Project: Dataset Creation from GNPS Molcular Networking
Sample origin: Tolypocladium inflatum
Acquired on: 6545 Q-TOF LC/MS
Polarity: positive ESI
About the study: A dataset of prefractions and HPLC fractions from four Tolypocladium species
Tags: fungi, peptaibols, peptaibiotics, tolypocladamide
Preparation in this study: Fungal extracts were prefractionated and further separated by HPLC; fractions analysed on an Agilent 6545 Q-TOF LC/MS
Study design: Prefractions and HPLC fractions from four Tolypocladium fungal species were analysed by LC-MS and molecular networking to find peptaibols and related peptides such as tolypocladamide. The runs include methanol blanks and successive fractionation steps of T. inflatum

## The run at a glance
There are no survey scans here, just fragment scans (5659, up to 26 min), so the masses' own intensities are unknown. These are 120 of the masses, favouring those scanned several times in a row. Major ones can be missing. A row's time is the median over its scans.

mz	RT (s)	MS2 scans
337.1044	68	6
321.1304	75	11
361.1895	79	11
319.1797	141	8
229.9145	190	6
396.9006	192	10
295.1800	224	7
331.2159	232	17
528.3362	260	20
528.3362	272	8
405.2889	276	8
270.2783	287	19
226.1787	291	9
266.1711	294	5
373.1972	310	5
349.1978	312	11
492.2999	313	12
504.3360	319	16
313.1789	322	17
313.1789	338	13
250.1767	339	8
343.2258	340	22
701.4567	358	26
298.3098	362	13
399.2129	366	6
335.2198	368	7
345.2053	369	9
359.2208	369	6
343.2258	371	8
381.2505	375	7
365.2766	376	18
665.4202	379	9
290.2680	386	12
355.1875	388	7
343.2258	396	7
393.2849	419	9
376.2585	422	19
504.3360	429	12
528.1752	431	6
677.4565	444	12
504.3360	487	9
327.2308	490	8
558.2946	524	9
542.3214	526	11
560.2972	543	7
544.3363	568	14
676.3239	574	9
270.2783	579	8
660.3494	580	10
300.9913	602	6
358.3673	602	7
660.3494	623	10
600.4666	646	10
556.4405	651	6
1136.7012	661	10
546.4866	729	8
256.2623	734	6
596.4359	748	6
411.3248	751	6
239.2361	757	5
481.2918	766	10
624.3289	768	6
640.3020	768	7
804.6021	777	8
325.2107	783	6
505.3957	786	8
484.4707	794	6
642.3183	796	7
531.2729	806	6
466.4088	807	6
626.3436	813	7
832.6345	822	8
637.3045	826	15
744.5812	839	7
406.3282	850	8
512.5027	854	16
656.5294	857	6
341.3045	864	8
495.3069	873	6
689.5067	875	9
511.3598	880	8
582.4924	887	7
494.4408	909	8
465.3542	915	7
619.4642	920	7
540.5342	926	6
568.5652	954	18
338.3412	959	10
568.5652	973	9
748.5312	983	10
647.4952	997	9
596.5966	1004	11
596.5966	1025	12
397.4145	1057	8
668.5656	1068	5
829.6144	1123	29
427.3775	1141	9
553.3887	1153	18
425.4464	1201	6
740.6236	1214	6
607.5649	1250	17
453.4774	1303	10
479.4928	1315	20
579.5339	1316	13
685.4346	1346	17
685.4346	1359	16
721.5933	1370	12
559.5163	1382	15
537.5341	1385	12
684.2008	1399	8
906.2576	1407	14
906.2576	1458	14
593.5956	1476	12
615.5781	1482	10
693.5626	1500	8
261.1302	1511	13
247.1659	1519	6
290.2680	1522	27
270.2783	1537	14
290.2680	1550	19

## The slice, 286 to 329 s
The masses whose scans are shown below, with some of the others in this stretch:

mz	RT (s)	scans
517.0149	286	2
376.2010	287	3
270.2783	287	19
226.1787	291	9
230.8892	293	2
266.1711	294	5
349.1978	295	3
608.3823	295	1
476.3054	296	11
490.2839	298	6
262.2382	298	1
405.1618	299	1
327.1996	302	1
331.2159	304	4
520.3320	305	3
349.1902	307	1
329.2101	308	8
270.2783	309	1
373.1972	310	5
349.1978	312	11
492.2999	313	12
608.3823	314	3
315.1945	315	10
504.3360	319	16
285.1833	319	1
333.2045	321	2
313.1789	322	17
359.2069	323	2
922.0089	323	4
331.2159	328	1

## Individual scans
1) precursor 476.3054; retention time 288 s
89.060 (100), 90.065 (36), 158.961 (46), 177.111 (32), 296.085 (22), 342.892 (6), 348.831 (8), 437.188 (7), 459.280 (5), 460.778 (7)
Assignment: [M+NH4]+ of C20H42O11, probably decaethylene glycol, OCCOCCOCCOCCOCCOCCOCCOCCOCCOCCO.

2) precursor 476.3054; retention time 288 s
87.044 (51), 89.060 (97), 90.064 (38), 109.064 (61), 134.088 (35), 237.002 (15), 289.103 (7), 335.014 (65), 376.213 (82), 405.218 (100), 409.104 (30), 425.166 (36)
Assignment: Tentative composition C20H46NO11+.

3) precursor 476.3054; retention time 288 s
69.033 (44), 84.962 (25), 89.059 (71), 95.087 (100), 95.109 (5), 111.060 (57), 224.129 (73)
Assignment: Tentative composition C20H46NO11+.
Peaks:
- m/z 69.033 C4H5O+
- m/z 89.059 C4H9O2+
- m/z 224.129 C12H18NO3+

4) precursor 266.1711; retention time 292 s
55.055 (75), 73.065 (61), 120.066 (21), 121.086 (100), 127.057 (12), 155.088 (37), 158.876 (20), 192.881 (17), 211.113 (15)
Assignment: By mass alone: 121.086 C5H13O3+, 73.065 C4H9O+. No formula scored well. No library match.

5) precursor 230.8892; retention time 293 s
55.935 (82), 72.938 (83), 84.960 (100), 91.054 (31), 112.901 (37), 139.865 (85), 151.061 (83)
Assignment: Likely inorganic or metal-containing ion.

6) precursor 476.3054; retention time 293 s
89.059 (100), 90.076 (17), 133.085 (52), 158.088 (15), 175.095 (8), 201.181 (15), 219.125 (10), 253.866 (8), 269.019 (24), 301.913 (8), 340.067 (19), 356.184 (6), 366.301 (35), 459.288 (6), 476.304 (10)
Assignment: [M+NH4]+ of C20H42O11, probably decaethylene glycol, OCCOCCOCCOCCOCCOCCOCCOCCOCCOCCO. Likely class: Organooxygen compounds.
Peaks:
- m/z 89.059 C4H9O2+
- m/z 133.085 C6H13O3+
- m/z 219.125 C13H17NO2+•
- m/z 476.304 precursor
Ranked candidates for C20H42O11 [M+NH4]+:
- decaethylene glycol, OCCOCCOCCOCCOCCOCCOCCOCCOCCOCCO: 83%
- other: 17%

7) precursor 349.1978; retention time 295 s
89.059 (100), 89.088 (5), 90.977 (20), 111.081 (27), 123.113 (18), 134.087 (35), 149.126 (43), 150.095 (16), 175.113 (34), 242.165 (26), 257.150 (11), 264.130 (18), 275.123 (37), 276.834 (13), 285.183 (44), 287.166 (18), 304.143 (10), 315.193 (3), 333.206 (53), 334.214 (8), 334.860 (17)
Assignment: Precursor loses CH2O2 + H2O to 285.183. By mass alone: 111.081 C7H11O+. No formula scored well. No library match.

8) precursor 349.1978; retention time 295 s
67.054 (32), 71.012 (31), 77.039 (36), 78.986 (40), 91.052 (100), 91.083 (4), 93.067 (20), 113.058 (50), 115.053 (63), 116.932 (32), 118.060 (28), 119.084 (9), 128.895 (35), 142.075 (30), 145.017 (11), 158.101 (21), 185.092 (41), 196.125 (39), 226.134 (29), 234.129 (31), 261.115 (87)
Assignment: By mass alone: 77.039 C6H5+, 67.054 C5H7+. No formula scored well. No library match.

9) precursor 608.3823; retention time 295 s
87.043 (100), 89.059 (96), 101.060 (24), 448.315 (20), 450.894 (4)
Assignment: Tentative composition C26H58NO14+. This scan alone may not settle the call.
Peaks:
- m/z 89.059 C4H9O2+
- m/z 101.060 C5H9O2+

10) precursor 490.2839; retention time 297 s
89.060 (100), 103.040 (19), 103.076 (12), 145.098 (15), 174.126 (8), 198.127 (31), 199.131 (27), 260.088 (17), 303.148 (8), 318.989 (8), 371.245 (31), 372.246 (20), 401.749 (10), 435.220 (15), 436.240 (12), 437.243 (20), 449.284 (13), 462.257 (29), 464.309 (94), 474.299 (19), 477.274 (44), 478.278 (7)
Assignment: By mass alone: 145.098 C6H13N2O2+, 103.076 C5H11O2+, 89.060 C4H9O2+. Often a marker: 89.060 (polyethylene glycol unit); isomers are possible. No formula scored well. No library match.

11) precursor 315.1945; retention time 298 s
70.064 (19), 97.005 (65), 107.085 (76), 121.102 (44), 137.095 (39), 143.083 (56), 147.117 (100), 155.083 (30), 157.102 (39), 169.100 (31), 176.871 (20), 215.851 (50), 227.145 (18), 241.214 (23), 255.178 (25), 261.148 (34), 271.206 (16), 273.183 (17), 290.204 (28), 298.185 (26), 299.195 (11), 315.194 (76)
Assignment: Precursor loses CO2 to 271.206. By mass alone: 147.117 C11H15+. No formula scored well. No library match.

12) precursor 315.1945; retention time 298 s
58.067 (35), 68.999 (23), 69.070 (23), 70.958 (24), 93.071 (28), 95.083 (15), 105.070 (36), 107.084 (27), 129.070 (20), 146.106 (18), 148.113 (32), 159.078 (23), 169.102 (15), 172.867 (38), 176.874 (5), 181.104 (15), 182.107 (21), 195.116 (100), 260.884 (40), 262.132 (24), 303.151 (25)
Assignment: Tentative composition C20H27O3+. Much of the strong signal is not assigned to this ion.

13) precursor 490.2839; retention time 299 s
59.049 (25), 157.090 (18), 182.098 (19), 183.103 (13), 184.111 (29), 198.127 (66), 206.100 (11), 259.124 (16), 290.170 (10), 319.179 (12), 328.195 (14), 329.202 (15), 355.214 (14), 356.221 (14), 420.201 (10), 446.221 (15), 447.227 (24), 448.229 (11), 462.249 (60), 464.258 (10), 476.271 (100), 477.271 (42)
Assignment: By mass alone: 59.049 C3H7O+. No formula scored well. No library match.

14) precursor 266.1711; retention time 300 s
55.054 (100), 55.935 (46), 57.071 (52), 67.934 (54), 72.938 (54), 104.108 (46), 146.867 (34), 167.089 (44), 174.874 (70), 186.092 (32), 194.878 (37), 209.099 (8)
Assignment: By mass alone: 57.071 C4H9+, 55.054 C4H7+. No formula scored well. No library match.

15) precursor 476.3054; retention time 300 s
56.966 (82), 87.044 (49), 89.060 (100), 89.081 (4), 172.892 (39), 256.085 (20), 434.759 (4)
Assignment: [M+NH4]+ of C20H42O11, probably decaethylene glycol, OCCOCCOCCOCCOCCOCCOCCOCCOCCOCCO.
Peaks:
- m/z 87.044 C4H7O2+
- m/z 89.060 C4H9O2+
Ranked candidates for C20H42O11 [M+NH4]+:
- decaethylene glycol, OCCOCCOCCOCCOCCOCCOCCOCCOCCOCCO: 75%
- other: 25%

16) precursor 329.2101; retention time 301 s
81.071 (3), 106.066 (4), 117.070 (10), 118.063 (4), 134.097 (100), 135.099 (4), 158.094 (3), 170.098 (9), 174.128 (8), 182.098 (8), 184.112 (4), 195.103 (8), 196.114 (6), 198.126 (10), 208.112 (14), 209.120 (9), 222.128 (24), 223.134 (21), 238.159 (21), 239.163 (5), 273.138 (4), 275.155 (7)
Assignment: Ion formula C21H29O3+; adduct and structure open. This scan alone may not settle the call. Much of the strong signal is not assigned to this ion.

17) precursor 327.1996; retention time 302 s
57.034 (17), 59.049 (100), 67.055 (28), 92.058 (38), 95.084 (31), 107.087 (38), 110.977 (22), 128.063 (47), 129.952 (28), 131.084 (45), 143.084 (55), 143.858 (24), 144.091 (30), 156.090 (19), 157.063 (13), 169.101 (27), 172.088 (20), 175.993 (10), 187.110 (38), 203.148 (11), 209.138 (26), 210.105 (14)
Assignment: By mass alone: 67.055 C5H7+, 59.049 C3H7O+, 57.034 C3H5O+. No formula scored well. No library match.

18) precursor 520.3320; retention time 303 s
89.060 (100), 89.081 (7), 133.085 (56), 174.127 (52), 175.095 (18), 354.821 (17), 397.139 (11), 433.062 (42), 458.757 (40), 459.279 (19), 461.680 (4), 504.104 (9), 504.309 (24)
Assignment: [M+NH4]+ of C22H46O12, probably undecaethylene glycol, OCCOCCOCCOCCOCCOCCOCCOCCOCCOCCOCCO.

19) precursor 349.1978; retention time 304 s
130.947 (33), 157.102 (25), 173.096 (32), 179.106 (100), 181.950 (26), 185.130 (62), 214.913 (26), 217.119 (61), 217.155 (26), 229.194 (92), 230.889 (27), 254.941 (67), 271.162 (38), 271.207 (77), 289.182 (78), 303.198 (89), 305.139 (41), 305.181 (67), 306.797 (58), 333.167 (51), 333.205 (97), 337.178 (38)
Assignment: Tentative composition C18H30NaO5+.

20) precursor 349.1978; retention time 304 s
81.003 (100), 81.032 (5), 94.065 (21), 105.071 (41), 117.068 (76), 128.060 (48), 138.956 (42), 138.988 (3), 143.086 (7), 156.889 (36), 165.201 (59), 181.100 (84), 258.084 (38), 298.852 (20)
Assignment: By mass alone: 143.086 C11H11+, 94.065 C6H8N+. No formula scored well. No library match.

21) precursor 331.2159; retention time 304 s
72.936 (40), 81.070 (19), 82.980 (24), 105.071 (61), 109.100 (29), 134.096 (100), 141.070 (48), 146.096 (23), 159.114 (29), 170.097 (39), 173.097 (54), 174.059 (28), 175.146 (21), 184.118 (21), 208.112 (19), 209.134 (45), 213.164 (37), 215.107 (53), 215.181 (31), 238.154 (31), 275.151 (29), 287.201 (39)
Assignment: Tentative composition C23H27N2+. Much of the strong signal is not assigned to this ion.

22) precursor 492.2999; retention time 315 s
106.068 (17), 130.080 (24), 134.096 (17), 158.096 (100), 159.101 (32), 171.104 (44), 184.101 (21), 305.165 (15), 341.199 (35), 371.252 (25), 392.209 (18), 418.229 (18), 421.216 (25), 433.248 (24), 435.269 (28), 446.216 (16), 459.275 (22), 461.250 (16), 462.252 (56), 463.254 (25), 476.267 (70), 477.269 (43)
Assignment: By mass alone: 158.096 C11H12N+, 134.096 C9H12N+. No formula scored well. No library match.

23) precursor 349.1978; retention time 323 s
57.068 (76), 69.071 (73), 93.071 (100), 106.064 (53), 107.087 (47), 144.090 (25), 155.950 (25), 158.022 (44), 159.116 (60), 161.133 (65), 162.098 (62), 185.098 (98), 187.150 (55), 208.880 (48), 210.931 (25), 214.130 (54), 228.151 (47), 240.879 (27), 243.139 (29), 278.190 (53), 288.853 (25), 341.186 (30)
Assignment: By mass alone: 159.116 C12H15+, 69.071 C5H9+. No formula scored well. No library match.

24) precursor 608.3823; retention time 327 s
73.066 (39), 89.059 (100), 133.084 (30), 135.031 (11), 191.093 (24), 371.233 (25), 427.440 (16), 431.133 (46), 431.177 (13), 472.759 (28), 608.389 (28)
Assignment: [M+NH4]+ of C26H54O14, probably HO-PEG13-OH, OCCOCCOCCOCCOCCOCCOCCOCCOCCOCCOCCOCCOCCO.

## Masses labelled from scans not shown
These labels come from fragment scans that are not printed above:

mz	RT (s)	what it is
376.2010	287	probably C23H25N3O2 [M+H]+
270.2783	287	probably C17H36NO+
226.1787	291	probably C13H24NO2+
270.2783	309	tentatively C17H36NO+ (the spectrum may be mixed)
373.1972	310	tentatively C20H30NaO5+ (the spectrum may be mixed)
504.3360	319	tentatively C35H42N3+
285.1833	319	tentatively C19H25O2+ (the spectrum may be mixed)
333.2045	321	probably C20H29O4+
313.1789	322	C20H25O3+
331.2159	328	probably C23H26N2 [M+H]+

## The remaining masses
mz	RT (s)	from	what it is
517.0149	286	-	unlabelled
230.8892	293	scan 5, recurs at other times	probably an inorganic or metal-containing ion (perhaps background, or a peak's tail)
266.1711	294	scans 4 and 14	unlabelled
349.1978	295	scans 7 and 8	unlabelled
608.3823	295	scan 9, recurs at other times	tentatively C26H58NO14+ (perhaps background, or a peak's tail)
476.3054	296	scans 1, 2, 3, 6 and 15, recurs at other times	likely decaethylene glycol, C20H42O11 [M+NH4]+, usually a lab contaminant (perhaps background, or a peak's tail)
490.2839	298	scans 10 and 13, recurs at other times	unlabelled (perhaps background, or a peak's tail)
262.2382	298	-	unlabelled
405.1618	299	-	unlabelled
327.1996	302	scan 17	unlabelled
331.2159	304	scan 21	tentatively C23H27N2+ (the spectrum may be mixed)
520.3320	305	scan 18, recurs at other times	likely undecaethylene glycol, C22H46O12 [M+NH4]+, usually a lab contaminant (perhaps background, or a peak's tail)
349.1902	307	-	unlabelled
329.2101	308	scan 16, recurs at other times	probably C21H29O3+ (the spectrum may be mixed) (perhaps background, or a peak's tail)
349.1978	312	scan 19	tentatively C18H30NaO5+
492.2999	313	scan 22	unlabelled
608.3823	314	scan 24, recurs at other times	likely HO-PEG13-OH, C26H54O14 [M+NH4]+, usually a lab contaminant (perhaps background, or a peak's tail)
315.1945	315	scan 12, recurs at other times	tentatively C20H27O3+ (the spectrum may be mixed) (perhaps background, or a peak's tail)
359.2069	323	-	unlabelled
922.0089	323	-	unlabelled